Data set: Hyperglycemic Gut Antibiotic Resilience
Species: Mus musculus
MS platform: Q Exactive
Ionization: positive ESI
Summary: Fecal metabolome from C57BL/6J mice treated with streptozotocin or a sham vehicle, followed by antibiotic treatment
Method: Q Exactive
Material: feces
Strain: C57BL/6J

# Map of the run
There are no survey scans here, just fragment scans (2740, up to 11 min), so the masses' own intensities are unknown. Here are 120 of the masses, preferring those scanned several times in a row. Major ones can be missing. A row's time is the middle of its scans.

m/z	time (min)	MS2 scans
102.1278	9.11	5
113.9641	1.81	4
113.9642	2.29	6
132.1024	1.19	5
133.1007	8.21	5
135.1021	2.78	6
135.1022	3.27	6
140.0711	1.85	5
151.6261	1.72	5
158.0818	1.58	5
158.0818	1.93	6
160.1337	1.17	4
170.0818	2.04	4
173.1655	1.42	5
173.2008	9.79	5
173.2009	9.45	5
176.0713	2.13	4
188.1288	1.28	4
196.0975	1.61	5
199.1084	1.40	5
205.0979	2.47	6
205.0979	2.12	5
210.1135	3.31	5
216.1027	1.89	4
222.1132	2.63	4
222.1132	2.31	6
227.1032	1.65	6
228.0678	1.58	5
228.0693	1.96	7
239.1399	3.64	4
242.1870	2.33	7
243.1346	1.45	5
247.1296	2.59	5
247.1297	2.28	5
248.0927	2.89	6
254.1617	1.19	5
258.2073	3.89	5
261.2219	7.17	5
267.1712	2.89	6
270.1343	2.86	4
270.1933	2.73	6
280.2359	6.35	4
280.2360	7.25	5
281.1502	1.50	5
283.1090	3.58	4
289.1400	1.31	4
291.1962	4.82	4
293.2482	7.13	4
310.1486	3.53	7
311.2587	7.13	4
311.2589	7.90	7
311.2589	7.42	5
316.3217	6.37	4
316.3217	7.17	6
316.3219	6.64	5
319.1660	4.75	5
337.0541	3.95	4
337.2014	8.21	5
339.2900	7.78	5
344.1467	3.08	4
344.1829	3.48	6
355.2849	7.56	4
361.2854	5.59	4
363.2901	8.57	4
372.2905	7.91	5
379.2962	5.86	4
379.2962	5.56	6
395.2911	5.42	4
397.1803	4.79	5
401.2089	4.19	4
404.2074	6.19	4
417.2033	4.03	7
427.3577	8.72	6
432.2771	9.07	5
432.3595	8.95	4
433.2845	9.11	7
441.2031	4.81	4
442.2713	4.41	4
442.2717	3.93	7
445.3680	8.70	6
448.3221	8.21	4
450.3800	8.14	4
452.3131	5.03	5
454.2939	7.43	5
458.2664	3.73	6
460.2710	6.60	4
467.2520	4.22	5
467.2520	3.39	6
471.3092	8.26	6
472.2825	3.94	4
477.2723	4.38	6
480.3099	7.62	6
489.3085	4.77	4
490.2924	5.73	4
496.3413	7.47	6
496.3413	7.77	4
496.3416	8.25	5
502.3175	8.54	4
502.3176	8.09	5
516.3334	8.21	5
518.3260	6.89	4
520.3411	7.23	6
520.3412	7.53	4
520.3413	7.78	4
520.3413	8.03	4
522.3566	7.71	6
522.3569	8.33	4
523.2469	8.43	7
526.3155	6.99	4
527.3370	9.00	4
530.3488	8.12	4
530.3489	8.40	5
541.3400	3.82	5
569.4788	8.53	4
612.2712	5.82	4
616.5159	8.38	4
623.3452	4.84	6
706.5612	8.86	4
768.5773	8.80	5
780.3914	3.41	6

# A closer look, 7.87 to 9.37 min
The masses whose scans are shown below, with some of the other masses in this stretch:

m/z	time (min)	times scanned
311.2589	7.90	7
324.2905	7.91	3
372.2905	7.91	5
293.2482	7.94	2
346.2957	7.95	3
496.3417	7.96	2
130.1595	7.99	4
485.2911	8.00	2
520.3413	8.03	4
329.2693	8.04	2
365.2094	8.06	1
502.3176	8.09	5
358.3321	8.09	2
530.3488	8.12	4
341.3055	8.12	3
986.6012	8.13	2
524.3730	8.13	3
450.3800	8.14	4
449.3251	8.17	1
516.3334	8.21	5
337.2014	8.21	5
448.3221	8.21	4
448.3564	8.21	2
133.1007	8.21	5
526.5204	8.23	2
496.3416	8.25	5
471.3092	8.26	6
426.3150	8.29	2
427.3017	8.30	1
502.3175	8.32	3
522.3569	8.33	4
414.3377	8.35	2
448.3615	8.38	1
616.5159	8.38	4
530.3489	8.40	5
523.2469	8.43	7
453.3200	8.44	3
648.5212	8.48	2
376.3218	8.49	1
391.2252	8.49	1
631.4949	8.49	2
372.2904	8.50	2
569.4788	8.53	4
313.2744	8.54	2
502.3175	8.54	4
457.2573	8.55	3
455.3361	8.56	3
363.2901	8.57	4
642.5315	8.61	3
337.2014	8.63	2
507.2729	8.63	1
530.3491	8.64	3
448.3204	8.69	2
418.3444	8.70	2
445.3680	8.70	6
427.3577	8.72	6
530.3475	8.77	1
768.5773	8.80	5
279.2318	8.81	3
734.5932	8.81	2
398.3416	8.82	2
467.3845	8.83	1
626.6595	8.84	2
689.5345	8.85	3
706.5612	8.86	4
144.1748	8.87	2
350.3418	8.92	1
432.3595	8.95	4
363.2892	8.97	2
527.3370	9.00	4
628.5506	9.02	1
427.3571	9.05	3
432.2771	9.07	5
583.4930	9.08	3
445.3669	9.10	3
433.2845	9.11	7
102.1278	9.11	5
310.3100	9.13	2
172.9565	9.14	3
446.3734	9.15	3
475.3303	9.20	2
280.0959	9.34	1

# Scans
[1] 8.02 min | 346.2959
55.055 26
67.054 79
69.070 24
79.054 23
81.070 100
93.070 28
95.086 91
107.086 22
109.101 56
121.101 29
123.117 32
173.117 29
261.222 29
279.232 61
C19H40NO4+; most likely C19H36O4 as [M+NH4]+. No structure assigned.
Peak formulas, by exact mass: m/z 279.232 C18H31O2+; m/z 261.222 C18H29O+; m/z 173.117 C9H17O3+; m/z 123.117 C9H15+; m/z 121.101 C9H13+; m/z 109.101 C8H13+; m/z 107.086 C8H11+; m/z 95.086 C7H11+; m/z 93.070 C7H9+; m/z 81.070 C6H9+; m/z 79.054 C6H7+; m/z 69.070 C5H9+; m/z 67.054 C5H7+; m/z 55.055 C4H7+

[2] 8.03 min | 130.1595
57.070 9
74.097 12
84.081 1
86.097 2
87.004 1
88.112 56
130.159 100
Composition C8H20N+; not identified further. Likely class: Organonitrogen compounds.
Peak formulas, by exact mass: m/z 130.159 precursor; m/z 88.112 C5H14N+; m/z 74.097 C4H12N+; m/z 57.070 C4H9+

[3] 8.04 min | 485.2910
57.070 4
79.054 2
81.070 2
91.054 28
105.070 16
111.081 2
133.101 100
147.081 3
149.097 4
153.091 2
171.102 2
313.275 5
Level 3: C29H40O6 | [M+H]+ | c1cc(CCC)ccc1C1OC(C(O)CO)C2OC(c3ccc(CCC)cc3)OC(CCC)C2O1 or isomer.
Peak formulas, by exact mass: m/z 153.091 C9H13O2+; m/z 149.097 C10H13O+; m/z 147.081 C10H11O+; m/z 133.101 C10H13+; m/z 111.081 C7H11O+; m/z 105.070 C8H9+; m/z 91.054 C7H7+

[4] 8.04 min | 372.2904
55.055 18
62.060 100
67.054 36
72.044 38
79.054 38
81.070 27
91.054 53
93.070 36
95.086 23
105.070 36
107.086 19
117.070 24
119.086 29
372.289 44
Fragments are those of a N-acylethanolamine. Mass fits NAE 22:6, C24H37NO2, as [M+H]+.
Peak formulas, by exact mass: m/z 372.289 precursor; m/z 119.086 C9H11+; m/z 117.070 C9H9+; m/z 107.086 C8H11+; m/z 105.070 C8H9+; m/z 95.086 C7H11+; m/z 93.070 C7H9+; m/z 91.054 C7H7+; m/z 81.070 C6H9+; m/z 79.054 C6H7+; m/z 72.044 C3H6NO+; m/z 67.054 C5H7+; m/z 62.060 C2H8NO+; m/z 55.055 C4H7+

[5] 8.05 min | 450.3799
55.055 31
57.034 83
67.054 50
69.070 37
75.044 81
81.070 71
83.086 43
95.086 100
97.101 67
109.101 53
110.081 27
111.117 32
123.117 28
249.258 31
C24H52NO6+; most likely C24H48O6 as [M+NH4]+. No structure assigned. Likely class: Fatty Acyls.
Peak formulas, by exact mass: m/z 123.117 C9H15+; m/z 111.117 C8H15+; m/z 109.101 C8H13+; m/z 97.101 C7H13+; m/z 95.086 C7H11+; m/z 83.086 C6H11+; m/z 81.070 C6H9+; m/z 75.044 C3H7O2+; m/z 69.070 C5H9+; m/z 67.054 C5H7+; m/z 57.034 C3H5O+; m/z 55.055 C4H7+

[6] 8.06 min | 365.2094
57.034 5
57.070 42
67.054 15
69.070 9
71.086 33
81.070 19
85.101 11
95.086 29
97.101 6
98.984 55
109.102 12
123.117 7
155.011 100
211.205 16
Best ion formula, uncertain: C17H34O6P+.
Peak formulas, by exact mass: m/z 211.205 C14H27O+; m/z 155.011 C3H8O5P+; m/z 123.117 C9H15+; m/z 109.102 C8H13+; m/z 98.984 H4O4P+; m/z 97.101 C7H13+; m/z 95.086 C7H11+; m/z 85.101 C6H13+; m/z 81.070 C6H9+; m/z 71.086 C5H11+; m/z 69.070 C5H9+; m/z 67.054 C5H7+; m/z 57.070 C4H9+; m/z 57.034 C3H5O+

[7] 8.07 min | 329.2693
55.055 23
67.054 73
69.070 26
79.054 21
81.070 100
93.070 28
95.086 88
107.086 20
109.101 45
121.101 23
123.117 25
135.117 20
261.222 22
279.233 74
C19H37O4+; most likely C19H36O4 as [M+H]+. No structure assigned.
Peak formulas, by exact mass: m/z 279.233 C18H31O2+; m/z 261.222 C18H29O+; m/z 135.117 C10H15+; m/z 123.117 C9H15+; m/z 121.101 C9H13+; m/z 109.101 C8H13+; m/z 107.086 C8H11+; m/z 95.086 C7H11+; m/z 93.070 C7H9+; m/z 81.070 C6H9+; m/z 79.054 C6H7+; m/z 69.070 C5H9+; m/z 67.054 C5H7+; m/z 55.055 C4H7+

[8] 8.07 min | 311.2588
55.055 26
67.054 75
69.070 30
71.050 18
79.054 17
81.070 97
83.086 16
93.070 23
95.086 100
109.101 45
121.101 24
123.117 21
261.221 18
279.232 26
Appears at about the same time as scan 1, and together they fit one molecule, C19H36O4, as [M+NH4]+ there and [M+H-H2O]+ here. That would make the ion C19H35O3+.
Peak formulas, by exact mass: m/z 279.232 C18H31O2+; m/z 261.221 C18H29O+; m/z 123.117 C9H15+; m/z 121.101 C9H13+; m/z 109.101 C8H13+; m/z 95.086 C7H11+; m/z 93.070 C7H9+; m/z 83.086 C6H11+; m/z 81.070 C6H9+; m/z 79.054 C6H7+; m/z 71.050 C4H7O+; m/z 69.070 C5H9+; m/z 67.054 C5H7+; m/z 55.055 C4H7+

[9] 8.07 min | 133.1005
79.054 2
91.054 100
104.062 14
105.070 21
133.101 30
Composition C10H13+; not identified further.
Peak formulas, by exact mass: m/z 133.101 precursor; m/z 105.070 C8H9+; m/z 104.062 C8H8+•; m/z 91.054 C7H7+

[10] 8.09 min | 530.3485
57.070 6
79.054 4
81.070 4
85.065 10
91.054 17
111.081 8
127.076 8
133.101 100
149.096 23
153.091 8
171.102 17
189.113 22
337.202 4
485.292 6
C31H48NO6+; most likely C31H44O6 as [M+NH4]+. No structure assigned. Likely class: Benzene and substituted derivatives.
Peak formulas, by exact mass: m/z 485.292 C29H41O6+; m/z 337.202 C19H29O5+; m/z 189.113 C9H17O4+; m/z 171.102 C9H15O3+; m/z 153.091 C9H13O2+; m/z 149.096 C10H13O+; m/z 133.101 C10H13+; m/z 127.076 C7H11O2+; m/z 111.081 C7H11O+; m/z 91.054 C7H7+; m/z 85.065 C5H9O+; m/z 81.070 C6H9+; m/z 79.054 C6H7+; m/z 57.070 C4H9+

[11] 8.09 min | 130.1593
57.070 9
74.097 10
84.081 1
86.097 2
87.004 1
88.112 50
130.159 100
Composition C8H20N+; not identified further. Possibly formed in the source.
Peak formulas, by exact mass: m/z 130.159 precursor; m/z 88.112 C5H14N+; m/z 86.097 C5H12N+; m/z 74.097 C4H12N+; m/z 57.070 C4H9+

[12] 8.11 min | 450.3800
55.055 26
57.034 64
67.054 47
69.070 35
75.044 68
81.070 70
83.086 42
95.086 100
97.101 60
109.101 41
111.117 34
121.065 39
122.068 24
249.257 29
C24H52NO6+; most likely C24H48O6 as [M+NH4]+. No structure assigned. Likely class: Fatty Acyls.
Peak formulas, by exact mass: m/z 121.065 C8H9O+; m/z 111.117 C8H15+; m/z 109.101 C8H13+; m/z 97.101 C7H13+; m/z 95.086 C7H11+; m/z 83.086 C6H11+; m/z 81.070 C6H9+; m/z 75.044 C3H7O2+; m/z 69.070 C5H9+; m/z 67.054 C5H7+; m/z 57.034 C3H5O+; m/z 55.055 C4H7+

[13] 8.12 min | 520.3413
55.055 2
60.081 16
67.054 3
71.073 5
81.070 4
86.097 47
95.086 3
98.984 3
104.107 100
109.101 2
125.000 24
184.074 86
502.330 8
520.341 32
Lipid: LPC 18:2 (C26H50NO7P, [M+H]+).
Peak formulas, by exact mass: m/z 520.341 precursor; m/z 502.330 C26H49NO6P+; m/z 184.074 C5H15NO4P+; m/z 125.000 C2H6O4P+; m/z 104.107 C5H14NO+; m/z 86.097 C5H12N+; m/z 60.081 C3H10N+

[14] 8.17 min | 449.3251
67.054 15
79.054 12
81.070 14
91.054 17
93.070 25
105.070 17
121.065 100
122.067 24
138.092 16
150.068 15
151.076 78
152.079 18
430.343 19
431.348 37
Fragments with one fitting formula: 151.076 C9H11O2+, 138.092 C8H12NO+, 121.065 C8H9O+, 105.070 C8H9+, 93.070 C7H9+, 91.054 C7H7+, 81.070 C6H9+, 79.054 C6H7+, 67.054 C5H7+. Possible markers: 91.054 (benzyl or tropylium).

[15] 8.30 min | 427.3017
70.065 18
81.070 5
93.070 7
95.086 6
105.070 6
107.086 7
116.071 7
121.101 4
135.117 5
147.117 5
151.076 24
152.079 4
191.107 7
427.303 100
Fragments with one fitting formula: 151.076 C9H11O2+, 147.117 C11H15+, 135.117 C10H15+, 121.101 C9H13+, 116.071 C5H10NO2+, 107.086 C8H11+, 105.070 C8H9+, 95.086 C7H11+, 93.070 C7H9+, 81.070 C6H9+, 70.065 C4H8N+. Possible markers: 70.065 (proline immonium).

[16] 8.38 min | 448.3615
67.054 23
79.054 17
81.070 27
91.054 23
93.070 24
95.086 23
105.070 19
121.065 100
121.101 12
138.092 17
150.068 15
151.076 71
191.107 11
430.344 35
Fragments with one fitting formula: 138.092 C8H12NO+, 121.101 C9H13+, 121.065 C8H9O+, 105.070 C8H9+, 95.086 C7H11+, 93.070 C7H9+, 91.054 C7H7+, 81.070 C6H9+, 79.054 C6H7+, 67.054 C5H7+. Possible markers: 91.054 (benzyl or tropylium).

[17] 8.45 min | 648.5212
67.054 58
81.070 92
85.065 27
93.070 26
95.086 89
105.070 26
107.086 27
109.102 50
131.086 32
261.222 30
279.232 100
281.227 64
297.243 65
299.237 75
C39H70NO6+; most likely C39H66O6 as [M+NH4]+. No structure assigned.
Peak formulas, by exact mass: m/z 299.237 C21H31O+; m/z 297.243 C18H33O3+; m/z 281.227 C21H29+; m/z 279.232 C18H31O2+; m/z 261.222 C18H29O+; m/z 131.086 C10H11+; m/z 109.102 C8H13+; m/z 107.086 C8H11+; m/z 105.070 C8H9+; m/z 95.086 C7H11+; m/z 93.070 C7H9+; m/z 85.065 C5H9O+; m/z 81.070 C6H9+; m/z 67.054 C5H7+

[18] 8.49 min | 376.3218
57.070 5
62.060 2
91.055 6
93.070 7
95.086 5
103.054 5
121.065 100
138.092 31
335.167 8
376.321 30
[M+H]+ of C24H41NO2; probably N-[2-(4-hydroxyphenyl)ethyl]hexadecanamide, CCCCCCCCCCCCCCCC(=O)NCCc1ccc(O)cc1 or a near isomer. Likely class: Phenols.
Possible structures for C24H41NO2 [M+H]+ (probability): N-[2-(4-hydroxyphenyl)ethyl]hexadecanamide, CCCCCCCCCCCCCCCC(=O)NCCc1ccc(O)cc1 0.48; not listed 0.52
Peak formulas, by exact mass: m/z 376.321 precursor; m/z 138.092 C8H12NO+; m/z 121.065 C8H9O+; m/z 103.054 C8H7+; m/z 95.086 C7H11+; m/z 93.070 C7H9+; m/z 91.055 C7H7+; m/z 57.070 C4H9+

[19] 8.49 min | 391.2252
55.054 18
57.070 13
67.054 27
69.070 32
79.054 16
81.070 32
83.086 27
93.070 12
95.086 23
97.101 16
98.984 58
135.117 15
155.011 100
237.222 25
Best ion formula, uncertain: C19H36O6P+.
Peak formulas, by exact mass: m/z 237.222 C16H29O+; m/z 155.011 C3H8O5P+; m/z 135.117 C10H15+; m/z 98.984 H4O4P+; m/z 97.101 C7H13+; m/z 95.086 C7H11+; m/z 93.070 C7H9+; m/z 83.086 C6H11+; m/z 81.070 C6H9+; m/z 79.054 C6H7+; m/z 69.070 C5H9+; m/z 67.054 C5H7+; m/z 57.070 C4H9+; m/z 55.054 C4H7+

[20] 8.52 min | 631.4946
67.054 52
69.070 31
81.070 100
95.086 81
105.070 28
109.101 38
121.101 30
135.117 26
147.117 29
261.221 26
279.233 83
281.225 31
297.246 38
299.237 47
Comes out with scan 17, and the two masses fit one molecule, C39H66O6, as [M+NH4]+ there and [M+H]+ here. The ion is then C39H67O6+.
Peak formulas, by exact mass: m/z 299.237 C21H31O+; m/z 279.233 C18H31O2+; m/z 261.221 C18H29O+; m/z 147.117 C11H15+; m/z 135.117 C10H15+; m/z 121.101 C9H13+; m/z 109.101 C8H13+; m/z 105.070 C8H9+; m/z 95.086 C7H11+; m/z 81.070 C6H9+; m/z 69.070 C5H9+; m/z 67.054 C5H7+

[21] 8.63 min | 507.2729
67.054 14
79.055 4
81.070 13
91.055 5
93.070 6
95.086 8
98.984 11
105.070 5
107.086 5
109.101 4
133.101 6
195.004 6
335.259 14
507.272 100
Probably LPG 18:3, C24H43O9P, as [M+H]+.
Peak formulas, by exact mass: m/z 507.272 precursor; m/z 335.259 C21H35O3+; m/z 133.101 C10H13+; m/z 109.101 C8H13+; m/z 107.086 C8H11+; m/z 105.070 C8H9+; m/z 98.984 H4O4P+; m/z 95.086 C7H11+; m/z 93.070 C7H9+; m/z 91.055 C7H7+; m/z 81.070 C6H9+; m/z 79.055 C6H7+; m/z 67.054 C5H7+

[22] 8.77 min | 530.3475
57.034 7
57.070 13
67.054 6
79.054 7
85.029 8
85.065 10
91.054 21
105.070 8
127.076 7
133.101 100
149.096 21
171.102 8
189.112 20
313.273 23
C31H48NO6+; most likely C31H44O6 as [M+NH4]+. No structure assigned. Likely class: Benzene and substituted derivatives.
Peak formulas, by exact mass: m/z 313.273 C19H37O3+; m/z 189.112 C9H17O4+; m/z 171.102 C9H15O3+; m/z 149.096 C10H13O+; m/z 133.101 C10H13+; m/z 127.076 C7H11O2+; m/z 105.070 C8H9+; m/z 91.054 C7H7+; m/z 85.065 C5H9O+; m/z 85.029 C4H5O2+; m/z 79.054 C6H7+; m/z 67.054 C5H7+; m/z 57.070 C4H9+; m/z 57.034 C3H5O+

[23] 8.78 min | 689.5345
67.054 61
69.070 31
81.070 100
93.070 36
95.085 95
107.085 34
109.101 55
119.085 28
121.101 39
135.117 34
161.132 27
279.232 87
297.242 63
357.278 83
Fragments with one fitting formula: 135.117 C10H15+, 121.101 C9H13+, 119.085 C9H11+, 109.101 C8H13+, 107.085 C8H11+, 95.085 C7H11+, 93.070 C7H9+, 81.070 C6H9+, 69.070 C5H9+, 67.054 C5H7+. Formula candidates: C42H73O7+, score 0.31.

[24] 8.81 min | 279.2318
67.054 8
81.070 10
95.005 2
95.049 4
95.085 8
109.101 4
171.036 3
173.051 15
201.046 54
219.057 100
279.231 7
Composition C18H31O2+; not identified further. Possibly formed in the source.

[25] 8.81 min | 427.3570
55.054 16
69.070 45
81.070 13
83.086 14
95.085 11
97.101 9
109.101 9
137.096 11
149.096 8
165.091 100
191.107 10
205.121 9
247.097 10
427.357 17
C29H47O2+; most likely C29H46O2 as [M+H]+. No structure assigned. Likely class: Prenol lipids.
Possible structures for C29H46O2 [M+H]+ (probability): CC(C)=CCCC(C)=CCCC(C)CCCC1(C)CCc2c(C)c(O)c(C)c(C)c2O1 0.49; not listed 0.51
Peak formulas, by exact mass: m/z 427.357 precursor; m/z 191.107 C12H15O2+; m/z 165.091 C10H13O2+; m/z 149.096 C10H13O+; m/z 137.096 C9H13O+; m/z 109.101 C8H13+; m/z 97.101 C7H13+; m/z 95.085 C7H11+; m/z 83.086 C6H11+; m/z 81.070 C6H9+; m/z 69.070 C5H9+; m/z 55.054 C4H7+

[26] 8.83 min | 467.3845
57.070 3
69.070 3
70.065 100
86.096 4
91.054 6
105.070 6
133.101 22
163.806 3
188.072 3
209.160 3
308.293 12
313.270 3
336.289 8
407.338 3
Fragments with one fitting formula: 133.101 C10H13+, 105.070 C8H9+, 91.054 C7H7+, 70.065 C4H8N+. Possible markers: 70.065 (proline immonium). Formula candidates: C27H51N2O4+, score 0.31.

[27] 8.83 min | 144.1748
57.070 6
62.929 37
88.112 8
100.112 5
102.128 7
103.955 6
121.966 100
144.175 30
Best ion formula, uncertain: C9H22N+. Some main peaks are unassigned, so the spectrum may be mixed.

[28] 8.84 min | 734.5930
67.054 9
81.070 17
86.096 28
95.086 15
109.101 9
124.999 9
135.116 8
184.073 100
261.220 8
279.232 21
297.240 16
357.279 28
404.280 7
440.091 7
Fragments with one fitting formula: 109.101 C8H13+, 95.086 C7H11+, 86.096 C5H12N+, 81.070 C6H9+, 67.054 C5H7+.

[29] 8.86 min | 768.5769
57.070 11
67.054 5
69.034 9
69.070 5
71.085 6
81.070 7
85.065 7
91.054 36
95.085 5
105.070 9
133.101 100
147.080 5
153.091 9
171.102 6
C47H78NO7+; most likely C47H74O7 as [M+NH4]+. No structure assigned.
Possible structures for C47H74O7 [M+NH4]+ (probability): CCCCCCCCCCCCCCCCCC(=O)OCC(O)C1OC(c2ccc(CCC)cc2)OC2C(CCC)OC(c3ccc(CCC)cc3)OC12 (in silico) 0.08; CCCCCCCCCCCCCCCCCC(=O)OC(CO)C1OC(c2ccc(CCC)cc2)OC2C(CCC)OC(c3ccc(CCC)cc3)OC12 (in silico) 0.05; not listed 0.87
Peak formulas, by exact mass: m/z 171.102 C9H15O3+; m/z 153.091 C9H13O2+; m/z 147.080 C10H11O+; m/z 133.101 C10H13+; m/z 105.070 C8H9+; m/z 95.085 C7H11+; m/z 91.054 C7H7+; m/z 85.065 C5H9O+; m/z 81.070 C6H9+; m/z 71.085 C5H11+; m/z 69.070 C5H9+; m/z 69.034 C4H5O+; m/z 67.054 C5H7+; m/z 57.070 C4H9+

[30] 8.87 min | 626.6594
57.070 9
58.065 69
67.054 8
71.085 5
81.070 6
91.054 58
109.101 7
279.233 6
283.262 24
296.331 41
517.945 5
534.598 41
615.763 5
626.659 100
[M]+ of C44H84N; a weak lead is benzyl-methyl-dioctadecylazanium, CCCCCCCCCCCCCCCCCC[N+](C)(CCCCCCCCCCCCCCCCCC)Cc1ccccc1 or something close to it. Likely class: Benzene and substituted derivatives.
Peak formulas, by exact mass: m/z 626.659 precursor; m/z 534.598 C37H76N+; m/z 296.331 C20H42N+; m/z 109.101 C8H13+; m/z 91.054 C7H7+; m/z 81.070 C6H9+; m/z 71.085 C5H11+; m/z 67.054 C5H7+; m/z 58.065 C3H8N+; m/z 57.070 C4H9+

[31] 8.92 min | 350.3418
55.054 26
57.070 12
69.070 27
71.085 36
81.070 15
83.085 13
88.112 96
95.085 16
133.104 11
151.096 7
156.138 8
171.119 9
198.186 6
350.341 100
[M+H]+ of C23H43NO; probably amylamine-C18:2, CCCCCC=CCC=CCCCCCCCC(=O)NCCCCC or a near isomer. Likely class: Fatty Acyls.
Possible structures for C23H43NO [M+H]+ (probability): amylamine-C18:2, CCCCCC=CCC=CCCCCCCCC(=O)NCCCCC 0.35; not listed 0.65
Peak formulas, by exact mass: m/z 350.341 precursor; m/z 198.186 C12H24NO+; m/z 156.138 C9H18NO+; m/z 95.085 C7H11+; m/z 88.112 C5H14N+; m/z 83.085 C6H11+; m/z 81.070 C6H9+; m/z 71.085 C5H11+; m/z 69.070 C5H9+; m/z 57.070 C4H9+; m/z 55.054 C4H7+

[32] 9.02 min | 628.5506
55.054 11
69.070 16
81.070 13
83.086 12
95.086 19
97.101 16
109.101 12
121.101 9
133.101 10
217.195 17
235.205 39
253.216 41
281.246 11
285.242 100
Best ion formula, uncertain: C37H74NO6+.
Peak formulas, by exact mass: m/z 253.216 C16H29O2+; m/z 235.205 C16H27O+; m/z 217.195 C16H25+; m/z 133.101 C10H13+; m/z 121.101 C9H13+; m/z 109.101 C8H13+; m/z 97.101 C7H13+; m/z 95.086 C7H11+; m/z 83.086 C6H11+; m/z 81.070 C6H9+; m/z 69.070 C5H9+; m/z 55.054 C4H7+

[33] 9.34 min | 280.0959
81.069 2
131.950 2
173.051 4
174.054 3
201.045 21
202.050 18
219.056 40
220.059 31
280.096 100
Probably not a sample metabolite as such: calcium adduct ion, CaC11H18N3O3+.

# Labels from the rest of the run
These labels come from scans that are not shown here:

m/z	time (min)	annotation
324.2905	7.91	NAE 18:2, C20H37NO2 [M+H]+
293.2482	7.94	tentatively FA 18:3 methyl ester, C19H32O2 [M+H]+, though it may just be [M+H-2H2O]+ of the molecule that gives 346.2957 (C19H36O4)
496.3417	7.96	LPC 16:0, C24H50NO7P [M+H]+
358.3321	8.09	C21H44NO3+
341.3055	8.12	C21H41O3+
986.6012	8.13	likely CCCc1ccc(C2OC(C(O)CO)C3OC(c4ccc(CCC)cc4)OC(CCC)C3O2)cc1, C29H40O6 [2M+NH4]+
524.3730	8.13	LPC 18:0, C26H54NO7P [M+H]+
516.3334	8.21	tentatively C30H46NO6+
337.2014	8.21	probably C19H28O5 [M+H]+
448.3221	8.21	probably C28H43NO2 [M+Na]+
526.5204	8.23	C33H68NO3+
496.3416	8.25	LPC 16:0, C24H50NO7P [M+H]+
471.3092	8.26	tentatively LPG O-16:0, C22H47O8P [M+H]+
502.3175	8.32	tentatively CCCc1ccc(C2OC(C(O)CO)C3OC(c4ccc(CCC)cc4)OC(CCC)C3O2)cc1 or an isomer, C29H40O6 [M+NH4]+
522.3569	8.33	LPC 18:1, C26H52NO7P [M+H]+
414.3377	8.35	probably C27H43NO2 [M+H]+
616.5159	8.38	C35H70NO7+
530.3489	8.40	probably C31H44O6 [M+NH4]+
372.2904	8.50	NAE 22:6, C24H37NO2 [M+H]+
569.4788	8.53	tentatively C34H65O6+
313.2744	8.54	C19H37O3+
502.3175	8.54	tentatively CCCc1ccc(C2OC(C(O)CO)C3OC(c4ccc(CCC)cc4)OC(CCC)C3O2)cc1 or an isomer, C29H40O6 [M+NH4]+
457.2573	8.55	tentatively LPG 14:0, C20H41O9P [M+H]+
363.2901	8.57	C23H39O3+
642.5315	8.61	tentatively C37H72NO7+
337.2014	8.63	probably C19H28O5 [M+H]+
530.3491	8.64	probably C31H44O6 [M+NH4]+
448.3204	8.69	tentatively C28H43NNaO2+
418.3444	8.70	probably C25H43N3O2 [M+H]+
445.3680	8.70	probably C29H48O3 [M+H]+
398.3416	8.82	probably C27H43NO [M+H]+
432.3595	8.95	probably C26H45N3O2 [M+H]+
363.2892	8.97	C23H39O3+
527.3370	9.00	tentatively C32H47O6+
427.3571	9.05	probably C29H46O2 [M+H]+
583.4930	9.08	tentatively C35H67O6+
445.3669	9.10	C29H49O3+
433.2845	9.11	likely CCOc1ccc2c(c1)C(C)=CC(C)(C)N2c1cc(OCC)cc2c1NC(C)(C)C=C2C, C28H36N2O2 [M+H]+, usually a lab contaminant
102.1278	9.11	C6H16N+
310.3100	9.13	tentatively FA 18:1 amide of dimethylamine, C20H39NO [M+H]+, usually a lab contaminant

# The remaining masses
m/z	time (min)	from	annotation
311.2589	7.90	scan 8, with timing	probably [M+H-H2O]+ of the molecule that gives 346.2957 (C19H36O4)
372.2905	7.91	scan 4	NAE 22:6, C24H37NO2 [M+H]+
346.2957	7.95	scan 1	probably C19H36O4 [M+NH4]+
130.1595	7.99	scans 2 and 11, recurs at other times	C8H20N+ (perhaps background, or a peak's tail)
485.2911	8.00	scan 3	tentatively CCCc1ccc(C2OC(C(O)CO)C3OC(c4ccc(CCC)cc4)OC(CCC)C3O2)cc1 or an isomer, C29H40O6 [M+H]+
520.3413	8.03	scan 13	LPC 18:2, C26H50NO7P [M+H]+
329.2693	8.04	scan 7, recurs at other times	probably C19H36O4 [M+H]+ (perhaps background, or a peak's tail)
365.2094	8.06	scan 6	tentatively C17H34O6P+
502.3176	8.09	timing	probably [M+NH4]+ of the molecule that gives 986.6012 (C29H40O6)
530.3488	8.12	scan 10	probably C31H44O6 [M+NH4]+
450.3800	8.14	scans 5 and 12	probably C24H48O6 [M+NH4]+
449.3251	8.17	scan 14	unassigned
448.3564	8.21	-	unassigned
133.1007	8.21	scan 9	C10H13+
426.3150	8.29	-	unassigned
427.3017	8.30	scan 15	unassigned
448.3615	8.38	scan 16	unassigned
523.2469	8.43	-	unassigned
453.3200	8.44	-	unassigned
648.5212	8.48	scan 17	probably C39H66O6 [M+NH4]+
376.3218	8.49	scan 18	likely N-[2-(4-hydroxyphenyl)ethyl]hexadecanamide or an isomer, C24H41NO2 [M+H]+
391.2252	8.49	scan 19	tentatively C19H36O6P+
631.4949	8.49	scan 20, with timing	probably [M+H]+ of the molecule that gives 648.5212 (C39H66O6)
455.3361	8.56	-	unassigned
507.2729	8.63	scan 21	likely LPG 18:3, C24H43O9P [M+H]+
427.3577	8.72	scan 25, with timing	probably [M+H-H2O]+ of the molecule that gives 445.3680 (C29H48O3)
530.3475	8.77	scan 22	probably C31H44O6 [M+NH4]+
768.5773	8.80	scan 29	probably C47H74O7 [M+NH4]+
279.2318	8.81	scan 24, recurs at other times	probably C18H31O2+ (perhaps background, or a peak's tail)
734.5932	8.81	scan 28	unassigned
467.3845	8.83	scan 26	unassigned
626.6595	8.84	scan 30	tentatively benzyl-methyl-dioctadecylazanium or an isomer, C44H84N [M]+, usually a lab contaminant
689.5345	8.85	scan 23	unassigned
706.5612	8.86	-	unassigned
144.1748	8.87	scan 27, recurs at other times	tentatively C9H22N+ (the spectrum may be mixed) (perhaps background, or a peak's tail)
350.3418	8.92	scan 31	likely amylamine-C18:2 or an isomer, C23H43NO [M+H]+
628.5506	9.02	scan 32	tentatively C37H74NO6+
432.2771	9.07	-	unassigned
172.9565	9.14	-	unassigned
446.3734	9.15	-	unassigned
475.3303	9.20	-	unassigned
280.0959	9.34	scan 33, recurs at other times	probably a calcium adduct ion (perhaps background, or a peak's tail)

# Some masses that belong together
- At 7.95 min, 2 masses probably come from one molecule, C19H36O4: 346.2957 [M+NH4]+ and 311.2589 [M+H-H2O]+.
- At 8.13 min, 2 masses probably come from one molecule, likely CCCc1ccc(C2OC(C(O)CO)C3OC(c4ccc(CCC)cc4)OC(CCC)C3O2)cc1 (C29H40O6): 986.6012 [2M+NH4]+ and 502.3176 [M+NH4]+.
- At 8.48 min, 2 masses probably come from one molecule, C39H66O6: 648.5212 [M+NH4]+ and 631.4949 [M+H]+.
- At 8.70 min, 2 masses probably come from one molecule, C29H48O3: 445.3680 [M+H]+ and 427.3577 [M+H-H2O]+.